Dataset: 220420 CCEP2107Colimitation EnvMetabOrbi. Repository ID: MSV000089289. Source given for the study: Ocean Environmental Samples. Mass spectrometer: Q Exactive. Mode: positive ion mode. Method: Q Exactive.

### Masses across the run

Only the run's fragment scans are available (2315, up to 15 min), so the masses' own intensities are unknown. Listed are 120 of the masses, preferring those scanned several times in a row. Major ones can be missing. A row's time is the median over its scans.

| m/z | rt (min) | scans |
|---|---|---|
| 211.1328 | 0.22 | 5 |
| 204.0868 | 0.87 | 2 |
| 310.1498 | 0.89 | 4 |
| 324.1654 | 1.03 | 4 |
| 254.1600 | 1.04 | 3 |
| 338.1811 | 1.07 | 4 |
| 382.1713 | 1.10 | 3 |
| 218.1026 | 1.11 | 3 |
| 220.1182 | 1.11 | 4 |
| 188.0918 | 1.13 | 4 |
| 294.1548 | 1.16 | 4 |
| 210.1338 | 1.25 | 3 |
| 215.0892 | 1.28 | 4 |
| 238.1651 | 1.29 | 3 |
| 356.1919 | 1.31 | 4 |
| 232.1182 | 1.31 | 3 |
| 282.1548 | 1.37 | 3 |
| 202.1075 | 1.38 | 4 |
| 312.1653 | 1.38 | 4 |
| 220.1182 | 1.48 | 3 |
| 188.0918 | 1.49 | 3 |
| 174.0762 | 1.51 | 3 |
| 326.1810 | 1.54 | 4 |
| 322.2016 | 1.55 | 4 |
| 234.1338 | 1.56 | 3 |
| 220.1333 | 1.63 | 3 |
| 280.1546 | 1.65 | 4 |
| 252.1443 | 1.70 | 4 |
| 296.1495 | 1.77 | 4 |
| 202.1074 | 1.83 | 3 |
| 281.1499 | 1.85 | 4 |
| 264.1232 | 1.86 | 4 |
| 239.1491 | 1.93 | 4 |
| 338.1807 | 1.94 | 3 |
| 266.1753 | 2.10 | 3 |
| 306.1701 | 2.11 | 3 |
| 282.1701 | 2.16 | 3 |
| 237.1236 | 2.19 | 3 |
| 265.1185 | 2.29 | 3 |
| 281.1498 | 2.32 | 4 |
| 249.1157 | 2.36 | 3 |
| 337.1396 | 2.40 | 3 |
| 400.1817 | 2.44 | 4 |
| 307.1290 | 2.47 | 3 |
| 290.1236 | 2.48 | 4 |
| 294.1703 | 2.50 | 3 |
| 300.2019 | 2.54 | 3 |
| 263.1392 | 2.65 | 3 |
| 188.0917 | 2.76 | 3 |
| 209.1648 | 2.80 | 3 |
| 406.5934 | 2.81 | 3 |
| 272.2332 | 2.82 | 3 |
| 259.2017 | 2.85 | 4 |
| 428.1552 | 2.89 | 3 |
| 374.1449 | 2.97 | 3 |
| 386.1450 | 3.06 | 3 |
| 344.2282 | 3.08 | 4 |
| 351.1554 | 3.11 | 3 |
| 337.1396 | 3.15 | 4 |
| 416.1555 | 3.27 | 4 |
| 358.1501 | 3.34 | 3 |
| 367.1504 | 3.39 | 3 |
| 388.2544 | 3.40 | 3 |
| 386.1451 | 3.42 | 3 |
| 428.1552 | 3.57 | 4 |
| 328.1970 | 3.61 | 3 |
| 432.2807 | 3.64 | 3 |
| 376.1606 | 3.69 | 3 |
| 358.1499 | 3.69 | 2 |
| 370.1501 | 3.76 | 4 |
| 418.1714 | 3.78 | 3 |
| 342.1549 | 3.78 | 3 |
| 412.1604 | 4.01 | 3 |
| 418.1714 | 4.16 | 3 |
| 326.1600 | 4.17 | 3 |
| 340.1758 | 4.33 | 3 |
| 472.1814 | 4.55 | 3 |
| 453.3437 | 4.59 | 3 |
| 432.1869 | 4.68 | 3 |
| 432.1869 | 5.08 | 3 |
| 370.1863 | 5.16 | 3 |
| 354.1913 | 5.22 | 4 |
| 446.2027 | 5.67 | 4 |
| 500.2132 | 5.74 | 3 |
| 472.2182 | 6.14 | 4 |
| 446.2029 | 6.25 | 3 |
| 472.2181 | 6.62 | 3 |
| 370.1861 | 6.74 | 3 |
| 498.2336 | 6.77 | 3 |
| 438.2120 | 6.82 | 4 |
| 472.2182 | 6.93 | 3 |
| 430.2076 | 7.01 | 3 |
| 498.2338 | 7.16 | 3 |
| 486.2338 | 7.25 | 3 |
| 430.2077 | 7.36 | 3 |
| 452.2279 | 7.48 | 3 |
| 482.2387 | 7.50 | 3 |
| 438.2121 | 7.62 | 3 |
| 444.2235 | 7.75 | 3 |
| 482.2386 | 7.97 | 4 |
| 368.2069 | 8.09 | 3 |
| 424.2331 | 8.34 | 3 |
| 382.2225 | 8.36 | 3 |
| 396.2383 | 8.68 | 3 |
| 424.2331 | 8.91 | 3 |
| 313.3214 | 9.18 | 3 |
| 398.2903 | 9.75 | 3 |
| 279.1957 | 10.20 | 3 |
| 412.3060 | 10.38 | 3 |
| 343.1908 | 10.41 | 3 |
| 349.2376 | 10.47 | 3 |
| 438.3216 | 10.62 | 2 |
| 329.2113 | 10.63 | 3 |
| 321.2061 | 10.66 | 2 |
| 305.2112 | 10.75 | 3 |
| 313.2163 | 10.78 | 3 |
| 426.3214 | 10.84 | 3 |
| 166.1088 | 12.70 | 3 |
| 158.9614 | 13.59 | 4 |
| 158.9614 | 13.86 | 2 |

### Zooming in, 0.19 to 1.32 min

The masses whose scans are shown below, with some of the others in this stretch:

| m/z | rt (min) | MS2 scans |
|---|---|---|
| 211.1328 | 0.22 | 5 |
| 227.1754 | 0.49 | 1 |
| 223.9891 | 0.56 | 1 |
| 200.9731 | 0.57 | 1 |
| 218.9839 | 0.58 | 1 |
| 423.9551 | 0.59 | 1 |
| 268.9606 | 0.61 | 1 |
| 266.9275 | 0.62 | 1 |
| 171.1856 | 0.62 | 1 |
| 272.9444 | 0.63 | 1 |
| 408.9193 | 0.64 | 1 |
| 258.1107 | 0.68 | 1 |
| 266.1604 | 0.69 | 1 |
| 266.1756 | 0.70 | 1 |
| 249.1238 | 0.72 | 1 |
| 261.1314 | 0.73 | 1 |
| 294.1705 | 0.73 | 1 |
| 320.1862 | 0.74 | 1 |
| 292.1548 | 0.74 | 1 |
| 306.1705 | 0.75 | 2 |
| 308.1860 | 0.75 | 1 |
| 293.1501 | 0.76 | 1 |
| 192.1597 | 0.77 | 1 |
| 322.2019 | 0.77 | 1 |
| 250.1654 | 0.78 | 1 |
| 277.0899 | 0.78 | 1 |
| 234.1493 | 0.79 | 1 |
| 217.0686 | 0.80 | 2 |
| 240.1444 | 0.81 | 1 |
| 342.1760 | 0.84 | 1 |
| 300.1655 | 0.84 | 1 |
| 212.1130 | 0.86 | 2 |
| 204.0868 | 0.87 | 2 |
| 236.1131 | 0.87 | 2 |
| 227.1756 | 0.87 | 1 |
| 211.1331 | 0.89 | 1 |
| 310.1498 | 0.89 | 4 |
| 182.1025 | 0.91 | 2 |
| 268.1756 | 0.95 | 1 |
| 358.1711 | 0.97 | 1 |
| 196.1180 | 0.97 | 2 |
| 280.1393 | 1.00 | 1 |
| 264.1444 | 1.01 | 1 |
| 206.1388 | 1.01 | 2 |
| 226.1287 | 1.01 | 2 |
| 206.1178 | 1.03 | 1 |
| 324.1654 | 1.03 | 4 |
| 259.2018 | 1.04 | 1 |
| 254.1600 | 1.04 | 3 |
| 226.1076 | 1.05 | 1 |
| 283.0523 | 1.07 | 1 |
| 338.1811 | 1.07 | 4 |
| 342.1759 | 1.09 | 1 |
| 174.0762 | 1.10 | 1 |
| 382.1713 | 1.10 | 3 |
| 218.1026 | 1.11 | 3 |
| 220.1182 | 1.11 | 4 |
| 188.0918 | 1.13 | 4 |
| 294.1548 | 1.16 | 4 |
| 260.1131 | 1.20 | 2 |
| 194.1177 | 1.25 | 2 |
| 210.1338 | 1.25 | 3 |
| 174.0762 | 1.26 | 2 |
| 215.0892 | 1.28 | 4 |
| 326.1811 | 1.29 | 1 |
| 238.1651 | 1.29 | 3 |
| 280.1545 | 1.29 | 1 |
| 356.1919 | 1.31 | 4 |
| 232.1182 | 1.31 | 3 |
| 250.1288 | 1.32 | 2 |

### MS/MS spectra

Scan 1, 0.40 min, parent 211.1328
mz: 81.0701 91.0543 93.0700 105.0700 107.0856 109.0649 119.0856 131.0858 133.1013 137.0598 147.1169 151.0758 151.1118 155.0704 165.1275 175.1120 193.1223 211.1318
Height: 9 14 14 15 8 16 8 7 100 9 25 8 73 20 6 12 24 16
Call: Fragments: 193.1223 C12H17O2+, 151.1118 C10H15O+, 147.1169 C11H15+, 133.1013 C10H13+. Jasmonic acid, C12H18O3, [M+H]+, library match (level 2). SMILES CCC=CCC1C(=O)CCC1CC(=O)O. Class: Lipids and lipid-like molecules / Fatty Acyls.

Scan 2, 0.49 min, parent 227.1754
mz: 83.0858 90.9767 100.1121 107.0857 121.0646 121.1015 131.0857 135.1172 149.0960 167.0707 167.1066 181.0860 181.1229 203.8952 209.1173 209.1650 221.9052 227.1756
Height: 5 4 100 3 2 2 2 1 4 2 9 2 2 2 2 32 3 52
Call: Ion formula C12H23N2O2+; adduct and structure open.

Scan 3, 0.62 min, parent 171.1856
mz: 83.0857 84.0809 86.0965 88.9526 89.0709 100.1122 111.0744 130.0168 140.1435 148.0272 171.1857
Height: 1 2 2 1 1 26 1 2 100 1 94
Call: Precursor loses CH5N to 140.1435. Peaks explained: 140.1435 C9H18N+, 100.1122 C6H14N+. Likely formula C10H22N2 ([M+H]+, ion C10H23N2+).

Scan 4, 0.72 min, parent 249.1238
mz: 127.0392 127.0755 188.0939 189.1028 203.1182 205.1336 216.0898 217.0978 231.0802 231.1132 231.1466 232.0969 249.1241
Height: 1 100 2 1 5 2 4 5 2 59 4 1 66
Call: Fragment formulas: 231.1132 C13H15N2O2+, 203.1182 C12H15N2O+, 127.0755 C7H11O2+. Ion formula C13H17N2O3+; adduct and structure open.

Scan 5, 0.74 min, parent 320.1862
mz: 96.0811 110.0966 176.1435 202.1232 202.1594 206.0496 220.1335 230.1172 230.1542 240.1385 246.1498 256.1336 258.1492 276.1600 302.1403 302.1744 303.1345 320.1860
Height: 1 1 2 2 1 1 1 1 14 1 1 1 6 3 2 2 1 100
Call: Assigned product ions: 276.1600 C16H22NO3+, 258.1492 C16H20NO2+, 230.1542 C15H20NO+. Ion formula probably C18H26NO4+.

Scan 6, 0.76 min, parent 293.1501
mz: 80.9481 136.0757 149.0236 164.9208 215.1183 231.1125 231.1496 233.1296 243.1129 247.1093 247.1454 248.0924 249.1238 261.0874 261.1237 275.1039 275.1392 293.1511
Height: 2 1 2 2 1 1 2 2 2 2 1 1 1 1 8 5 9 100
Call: Assigned ions: 275.1392 C15H19N2O3+, 261.1237 C14H17N2O3+. Ion formula C15H21N2O4+; adduct and structure open.

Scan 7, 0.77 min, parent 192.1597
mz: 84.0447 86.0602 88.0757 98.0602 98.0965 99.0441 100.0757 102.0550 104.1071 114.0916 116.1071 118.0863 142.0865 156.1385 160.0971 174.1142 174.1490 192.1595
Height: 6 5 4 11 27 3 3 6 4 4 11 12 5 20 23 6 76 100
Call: Peaks explained: 174.1490 C9H20NO2+, 156.1385 C9H18NO+, 98.0965 C6H12N+. Likely formula C9H21NO3 ([M+H]+, ion C9H22NO3+).
Structure candidates for C9H21NO3 [M+H]+, most likely first:
- Triisopropanolamine, CC(O)CN(CC(C)O)CC(C)O: 0.13
- something else: 0.87

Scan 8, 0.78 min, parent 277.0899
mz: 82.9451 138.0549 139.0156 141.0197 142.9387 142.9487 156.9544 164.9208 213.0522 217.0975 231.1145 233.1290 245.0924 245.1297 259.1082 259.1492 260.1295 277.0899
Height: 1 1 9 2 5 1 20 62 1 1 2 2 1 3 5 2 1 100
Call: Ion formula probably C9H18NaO8+. Another ion of the same compound would help confirm this.

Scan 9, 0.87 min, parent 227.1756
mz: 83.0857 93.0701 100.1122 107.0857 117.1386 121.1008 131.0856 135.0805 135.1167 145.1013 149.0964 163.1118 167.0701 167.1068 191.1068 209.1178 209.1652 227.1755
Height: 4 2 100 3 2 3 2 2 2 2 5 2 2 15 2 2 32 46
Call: Fragments: 209.1652 C12H21N2O+, 100.1122 C6H14N+. Ion formula C12H23N2O2+; adduct and structure open.

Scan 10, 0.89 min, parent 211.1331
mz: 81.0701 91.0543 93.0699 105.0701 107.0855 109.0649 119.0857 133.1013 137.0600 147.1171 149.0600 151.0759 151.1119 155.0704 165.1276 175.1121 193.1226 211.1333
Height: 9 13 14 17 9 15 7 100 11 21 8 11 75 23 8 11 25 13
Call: The precursor loses H2O (water) to 193.1226, C2H4O2 (acetic acid) to 151.1119. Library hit: Jasmonic acid; C12H18O3; [M+H]+; CCC=CCC1C(=O)CCC1CC(=O)O. Belongs to Lipids and lipid-like molecules > Fatty Acyls.

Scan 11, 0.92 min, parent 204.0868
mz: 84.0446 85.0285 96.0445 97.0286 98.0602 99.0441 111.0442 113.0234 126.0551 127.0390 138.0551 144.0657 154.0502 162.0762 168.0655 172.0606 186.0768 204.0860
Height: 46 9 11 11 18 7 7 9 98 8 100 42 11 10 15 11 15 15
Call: Fragment formulas: 138.0551 C7H8NO2+, 126.0551 C6H8NO2+. Ion formula C8H14NO5+; adduct and structure open. May be an in-source fragment.

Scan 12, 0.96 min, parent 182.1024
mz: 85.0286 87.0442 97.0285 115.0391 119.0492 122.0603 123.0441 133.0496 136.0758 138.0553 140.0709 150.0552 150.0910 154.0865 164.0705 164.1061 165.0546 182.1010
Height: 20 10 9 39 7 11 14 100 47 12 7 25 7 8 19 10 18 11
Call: Fragment formulas: 133.0496 C5H9O4+, 115.0391 C5H7O3+, 85.0286 C4H5O2+. Likely formula C6H12O5 ([M+NH4]+, ion C6H16NO5+).

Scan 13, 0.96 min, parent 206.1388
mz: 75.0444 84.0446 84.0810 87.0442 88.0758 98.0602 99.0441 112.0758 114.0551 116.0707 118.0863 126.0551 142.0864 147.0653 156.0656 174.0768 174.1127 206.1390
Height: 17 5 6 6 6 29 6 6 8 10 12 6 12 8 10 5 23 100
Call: Fragment formulas: 174.1127 C8H16NO3+, 98.0602 C5H8NO+, 75.0444 C3H7O2+. Ion formula C9H20NO4+; adduct and structure open.

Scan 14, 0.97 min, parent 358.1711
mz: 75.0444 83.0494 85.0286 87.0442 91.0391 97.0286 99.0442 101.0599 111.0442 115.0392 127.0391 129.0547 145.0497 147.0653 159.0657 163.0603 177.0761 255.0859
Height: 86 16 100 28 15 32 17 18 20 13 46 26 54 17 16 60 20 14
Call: Assigned product ions: 163.0603 C6H11O5+, 145.0497 C6H9O4+, 85.0286 C4H5O2+, 75.0444 C3H7O2+. Likely formula C13H24O10 ([M+NH4]+, ion C13H28NO10+).

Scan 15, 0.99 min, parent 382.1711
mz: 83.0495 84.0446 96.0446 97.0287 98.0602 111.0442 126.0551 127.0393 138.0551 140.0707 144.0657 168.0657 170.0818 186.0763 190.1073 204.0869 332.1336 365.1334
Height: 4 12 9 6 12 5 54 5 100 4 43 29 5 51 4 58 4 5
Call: Fragment formulas: 204.0869 C8H14NO5+, 138.0551 C7H8NO2+, 126.0551 C6H8NO2+. Likely formula C15H27NO10 ([M+H]+, ion C15H28NO10+). Class: Organooxygen compounds.

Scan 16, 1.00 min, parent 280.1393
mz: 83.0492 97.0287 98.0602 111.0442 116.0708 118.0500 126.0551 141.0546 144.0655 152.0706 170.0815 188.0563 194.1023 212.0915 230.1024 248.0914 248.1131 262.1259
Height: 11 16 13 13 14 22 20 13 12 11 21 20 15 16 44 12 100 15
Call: Assigned product ions: 248.1131 C10H18NO6+, 230.1024 C10H16NO5+. Likely formula C11H21NO7 ([M+H]+, ion C11H22NO7+).

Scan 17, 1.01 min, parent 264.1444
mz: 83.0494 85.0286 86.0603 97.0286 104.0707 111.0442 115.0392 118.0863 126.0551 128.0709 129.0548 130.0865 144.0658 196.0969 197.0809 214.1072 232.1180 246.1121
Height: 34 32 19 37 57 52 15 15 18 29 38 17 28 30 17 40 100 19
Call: Peaks explained: 232.1180 C10H18NO5+, 214.1072 C10H16NO4+, 111.0442 C6H7O2+, 104.0707 C4H10NO2+. Likely formula C11H21NO6 ([M+H]+, ion C11H22NO6+). Class: Organooxygen compounds.

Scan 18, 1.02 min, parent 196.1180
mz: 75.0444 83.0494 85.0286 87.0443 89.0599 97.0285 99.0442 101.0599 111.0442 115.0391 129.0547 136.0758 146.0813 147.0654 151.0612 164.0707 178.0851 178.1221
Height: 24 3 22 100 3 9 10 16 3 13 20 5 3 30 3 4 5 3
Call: Assigned ions: 147.0654 C6H11O4+, 129.0547 C6H9O3+, 101.0599 C5H9O2+, 87.0443 C4H7O2+, 85.0286 C4H5O2+, 75.0444 C3H7O2+. Likely formula C7H14O5 ([M+NH4]+, ion C7H18NO5+).
Structure candidates for C7H14O5 [M+NH4]+, most likely first:
- 2-(dimethoxymethyl)oxolane-3,4-diol, COC(OC)C1OCC(O)C1O: 0.04
- 5-(hydroxymethyl)-2,4-dimethoxyoxolan-3-ol, COC1OC(CO)C(OC)C1O: 0.03
- 2-(hydroxymethyl)-4,5-dimethoxyoxolan-3-ol, COC1OC(CO)C(O)C1OC: 0.03
- something else: 0.90

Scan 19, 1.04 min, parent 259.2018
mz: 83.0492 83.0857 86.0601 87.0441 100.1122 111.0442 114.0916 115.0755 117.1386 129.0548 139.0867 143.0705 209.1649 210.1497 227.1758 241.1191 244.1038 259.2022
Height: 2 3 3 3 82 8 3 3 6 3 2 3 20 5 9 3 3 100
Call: Assigned product ions: 227.1758 C12H23N2O2+, 209.1649 C12H21N2O+, 100.1122 C6H14N+. Likely formula C13H26N2O3 ([M+H]+, ion C13H27N2O3+). Class: Fatty Acyls.
Structure candidates for C13H26N2O3 [M+H]+, most likely first:
- methyl 6-(6-aminohexylamino)-6-oxohexanoate, COC(=O)CCCCC(=O)NCCCCCCN: 0.45
- 7-(6-aminohexylamino)-7-oxoheptanoic acid, NCCCCCCNC(=O)CCCCCC(=O)O: 0.18
- something else: 0.37

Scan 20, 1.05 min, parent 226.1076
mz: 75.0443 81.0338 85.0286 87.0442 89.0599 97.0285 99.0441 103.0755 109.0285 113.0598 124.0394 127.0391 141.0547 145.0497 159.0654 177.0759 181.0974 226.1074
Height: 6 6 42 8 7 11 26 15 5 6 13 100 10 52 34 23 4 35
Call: Fragment formulas: 159.0654 C7H11O4+, 145.0497 C6H9O4+, 127.0391 C6H7O3+, 85.0286 C4H5O2+. Level 4: C11H15NO4 | [M+H]+.

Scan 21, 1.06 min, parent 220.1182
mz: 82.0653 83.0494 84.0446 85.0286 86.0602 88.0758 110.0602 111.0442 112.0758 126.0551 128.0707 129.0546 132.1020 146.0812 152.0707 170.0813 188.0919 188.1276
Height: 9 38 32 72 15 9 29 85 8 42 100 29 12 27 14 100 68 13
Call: Peaks explained: 170.0813 C8H12NO3+, 128.0707 C6H10NO2+, 111.0442 C6H7O2+, 85.0286 C4H5O2+. Likely formula C9H17NO5 ([M+H]+, ion C9H18NO5+). Class: Organooxygen compounds.

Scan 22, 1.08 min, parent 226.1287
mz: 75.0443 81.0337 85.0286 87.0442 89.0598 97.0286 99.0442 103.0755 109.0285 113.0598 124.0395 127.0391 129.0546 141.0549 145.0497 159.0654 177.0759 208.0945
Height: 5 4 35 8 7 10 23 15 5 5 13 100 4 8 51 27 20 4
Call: Likely formula C8H16O6 ([M+NH4]+, ion C8H20NO6+). Class: Organooxygen compounds.

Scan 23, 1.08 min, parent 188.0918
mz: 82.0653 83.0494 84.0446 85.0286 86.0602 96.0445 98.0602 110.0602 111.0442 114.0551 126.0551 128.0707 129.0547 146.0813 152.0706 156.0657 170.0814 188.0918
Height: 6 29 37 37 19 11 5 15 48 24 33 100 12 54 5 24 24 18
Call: Peaks explained: 146.0813 C6H12NO3+, 128.0707 C6H10NO2+, 111.0442 C6H7O2+. Ion formula C8H14NO4+; adduct and structure open. Class: Organooxygen compounds. May be an in-source fragment.

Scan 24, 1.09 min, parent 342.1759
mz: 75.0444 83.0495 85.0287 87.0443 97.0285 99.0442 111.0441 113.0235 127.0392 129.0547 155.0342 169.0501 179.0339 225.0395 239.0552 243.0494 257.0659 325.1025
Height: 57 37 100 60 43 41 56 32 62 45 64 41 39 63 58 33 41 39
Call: Assigned ions: 155.0342 C7H7O4+, 127.0392 C6H7O3+, 111.0441 C6H7O2+, 87.0443 C4H7O2+, 85.0287 C4H5O2+, 75.0444 C3H7O2+. Likely formula C13H24O9 ([M+NH4]+, ion C13H28NO9+).

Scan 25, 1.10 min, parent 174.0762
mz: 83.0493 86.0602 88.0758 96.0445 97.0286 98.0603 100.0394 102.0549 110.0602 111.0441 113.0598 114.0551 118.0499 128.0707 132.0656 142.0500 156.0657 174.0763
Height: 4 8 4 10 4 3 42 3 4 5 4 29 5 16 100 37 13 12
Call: Peaks explained: 142.0500 C6H8NO3+, 132.0656 C5H10NO3+, 100.0394 C4H6NO2+. Likely formula C7H11NO4 ([M+H]+, ion C7H12NO4+).

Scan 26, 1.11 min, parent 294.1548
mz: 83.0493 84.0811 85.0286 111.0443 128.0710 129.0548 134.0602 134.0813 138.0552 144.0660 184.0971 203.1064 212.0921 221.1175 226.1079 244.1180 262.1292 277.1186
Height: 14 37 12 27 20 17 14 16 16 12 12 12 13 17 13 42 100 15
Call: Fragments: 262.1292 C11H20NO6+, 244.1180 C11H18NO5+. Likely formula C12H23NO7 ([M+H]+, ion C12H24NO7+).

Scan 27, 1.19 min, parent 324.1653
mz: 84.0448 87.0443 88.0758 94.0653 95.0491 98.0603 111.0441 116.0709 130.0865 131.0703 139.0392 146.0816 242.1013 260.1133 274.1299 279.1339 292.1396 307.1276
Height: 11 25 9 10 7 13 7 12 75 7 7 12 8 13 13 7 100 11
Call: Fragments: 292.1396 C12H22NO7+, 260.1133 C11H18NO6+, 146.0816 C6H12NO3+, 130.0865 C6H12NO2+, 98.0603 C5H8NO+, 87.0443 C4H7O2+. Likely formula C13H25NO8 ([M+H]+, ion C13H26NO8+). Class: Organooxygen compounds.

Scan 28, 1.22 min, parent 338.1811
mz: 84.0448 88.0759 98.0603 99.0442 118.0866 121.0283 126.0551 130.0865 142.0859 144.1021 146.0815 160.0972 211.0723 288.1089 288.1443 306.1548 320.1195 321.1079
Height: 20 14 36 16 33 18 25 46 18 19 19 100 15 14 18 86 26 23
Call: Fragment formulas: 306.1548 C13H24NO7+, 160.0972 C7H14NO3+, 130.0865 C6H12NO2+. Likely formula C14H27NO8 ([M+H]+, ion C14H28NO8+). Class: Organooxygen compounds.

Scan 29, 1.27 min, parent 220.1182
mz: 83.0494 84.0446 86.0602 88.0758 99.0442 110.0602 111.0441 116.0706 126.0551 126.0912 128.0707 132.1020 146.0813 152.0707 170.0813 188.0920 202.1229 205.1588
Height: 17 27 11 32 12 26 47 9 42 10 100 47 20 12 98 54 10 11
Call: Likely formula C9H17NO5 ([M+H]+, ion C9H18NO5+). Class: Organooxygen compounds.

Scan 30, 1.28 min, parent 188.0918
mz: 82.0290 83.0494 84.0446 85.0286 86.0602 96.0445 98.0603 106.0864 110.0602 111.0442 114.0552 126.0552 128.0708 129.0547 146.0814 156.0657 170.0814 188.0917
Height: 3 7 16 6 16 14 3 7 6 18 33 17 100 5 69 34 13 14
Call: Ion formula C8H14NO4+; adduct and structure open. Class: Organooxygen compounds. May be an in-source fragment.

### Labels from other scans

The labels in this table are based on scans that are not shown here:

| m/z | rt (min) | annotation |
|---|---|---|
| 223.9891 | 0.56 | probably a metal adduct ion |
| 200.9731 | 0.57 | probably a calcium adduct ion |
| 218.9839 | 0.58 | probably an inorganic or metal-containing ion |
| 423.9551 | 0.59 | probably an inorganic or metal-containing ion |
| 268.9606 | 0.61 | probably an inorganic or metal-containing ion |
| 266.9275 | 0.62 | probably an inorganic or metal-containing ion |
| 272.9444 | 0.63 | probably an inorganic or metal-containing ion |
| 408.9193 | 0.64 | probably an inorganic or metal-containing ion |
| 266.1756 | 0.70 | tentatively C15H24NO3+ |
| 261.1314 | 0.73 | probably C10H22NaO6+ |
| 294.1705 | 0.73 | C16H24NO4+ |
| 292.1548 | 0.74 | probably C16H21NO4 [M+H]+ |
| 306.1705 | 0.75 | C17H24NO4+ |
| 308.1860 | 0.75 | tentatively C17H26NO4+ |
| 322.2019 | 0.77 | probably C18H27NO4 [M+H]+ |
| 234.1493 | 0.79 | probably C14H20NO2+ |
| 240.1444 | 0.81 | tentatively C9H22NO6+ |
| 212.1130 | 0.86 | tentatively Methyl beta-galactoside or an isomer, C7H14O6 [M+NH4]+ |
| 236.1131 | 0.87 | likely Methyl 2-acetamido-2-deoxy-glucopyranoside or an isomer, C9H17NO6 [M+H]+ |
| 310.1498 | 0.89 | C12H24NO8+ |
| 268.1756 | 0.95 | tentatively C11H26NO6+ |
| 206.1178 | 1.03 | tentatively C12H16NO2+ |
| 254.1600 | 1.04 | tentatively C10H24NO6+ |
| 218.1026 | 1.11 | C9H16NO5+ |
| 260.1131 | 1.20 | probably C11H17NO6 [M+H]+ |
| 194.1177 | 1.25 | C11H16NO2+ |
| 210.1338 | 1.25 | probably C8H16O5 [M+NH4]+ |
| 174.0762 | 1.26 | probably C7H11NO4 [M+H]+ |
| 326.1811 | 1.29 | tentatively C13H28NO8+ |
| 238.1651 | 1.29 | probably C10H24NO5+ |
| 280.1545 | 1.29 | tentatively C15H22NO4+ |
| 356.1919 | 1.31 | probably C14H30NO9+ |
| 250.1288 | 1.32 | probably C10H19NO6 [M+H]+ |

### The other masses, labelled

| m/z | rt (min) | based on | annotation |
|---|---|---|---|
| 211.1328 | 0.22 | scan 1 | putatively Jasmonic acid, C12H18O3 [M+H]+ |
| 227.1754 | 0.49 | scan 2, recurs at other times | C12H23N2O2+ (perhaps background, or a peak's tail) |
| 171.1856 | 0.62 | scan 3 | probably C10H22N2 [M+H]+ |
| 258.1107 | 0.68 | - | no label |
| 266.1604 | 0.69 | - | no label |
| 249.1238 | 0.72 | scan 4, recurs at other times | C13H17N2O3+ (perhaps background, or a peak's tail) |
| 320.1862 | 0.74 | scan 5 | tentatively C18H26NO4+ |
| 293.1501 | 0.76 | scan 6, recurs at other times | C15H21N2O4+ (perhaps background, or a peak's tail) |
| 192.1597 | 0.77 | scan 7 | probably C9H21NO3 [M+H]+ |
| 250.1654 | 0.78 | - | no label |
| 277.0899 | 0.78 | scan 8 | tentatively C9H18NaO8+ |
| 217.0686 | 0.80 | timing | probably [M+Na]+ of the molecule that gives 212.1130 (tentatively Methyl beta-galactoside or an isomer) |
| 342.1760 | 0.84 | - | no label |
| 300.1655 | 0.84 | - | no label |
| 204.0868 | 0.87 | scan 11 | C8H14NO5+ |
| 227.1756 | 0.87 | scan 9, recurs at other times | C12H23N2O2+ (perhaps background, or a peak's tail) |
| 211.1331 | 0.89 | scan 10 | putatively Jasmonic acid, C12H18O3 [M+H]+ |
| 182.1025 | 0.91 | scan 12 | probably C6H12O5 [M+NH4]+ |
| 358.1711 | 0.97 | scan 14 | probably C13H24O10 [M+NH4]+ |
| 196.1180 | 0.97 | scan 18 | probably C7H14O5 [M+NH4]+ |
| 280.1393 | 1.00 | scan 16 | probably C11H21NO7 [M+H]+ |
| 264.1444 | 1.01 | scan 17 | probably C11H21NO6 [M+H]+ |
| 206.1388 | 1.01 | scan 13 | C9H20NO4+ |
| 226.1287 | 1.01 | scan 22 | probably C8H16O6 [M+NH4]+ |
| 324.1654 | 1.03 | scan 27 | probably C13H25NO8 [M+H]+ |
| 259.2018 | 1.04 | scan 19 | probably C13H26N2O3 [M+H]+ |
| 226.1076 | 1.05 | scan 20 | probably C11H15NO4 [M+H]+ |
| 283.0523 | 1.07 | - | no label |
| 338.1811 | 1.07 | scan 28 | probably C14H27NO8 [M+H]+ |
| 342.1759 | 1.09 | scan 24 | probably C13H24O9 [M+NH4]+ |
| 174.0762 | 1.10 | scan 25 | probably C7H11NO4 [M+H]+ |
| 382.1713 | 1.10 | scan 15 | probably C15H27NO10 [M+H]+ |
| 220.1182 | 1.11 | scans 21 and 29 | probably C9H17NO5 [M+H]+ |
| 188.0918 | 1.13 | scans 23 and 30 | C8H14NO4+ |
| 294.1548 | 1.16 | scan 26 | probably C12H23NO7 [M+H]+ |
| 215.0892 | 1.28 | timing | probably [M+Na]+ of the molecule that gives 210.1338 (C8H16O5) |
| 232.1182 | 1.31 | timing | probably [M+H-H2O]+ of the molecule that gives 250.1288 (C10H19NO6) |

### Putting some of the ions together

- At 0.86 min, 2 masses probably come from one molecule, tentatively Methyl beta-galactoside or an isomer (C7H14O6): 212.1130 [M+NH4]+ and 217.0686 [M+Na]+.
- At 1.25 min, 2 masses probably come from one molecule, C8H16O5: 210.1338 [M+NH4]+ and 215.0892 [M+Na]+.
- At 1.32 min, 2 masses probably come from one molecule, C10H19NO6: 250.1288 [M+H]+ and 232.1182 [M+H-H2O]+.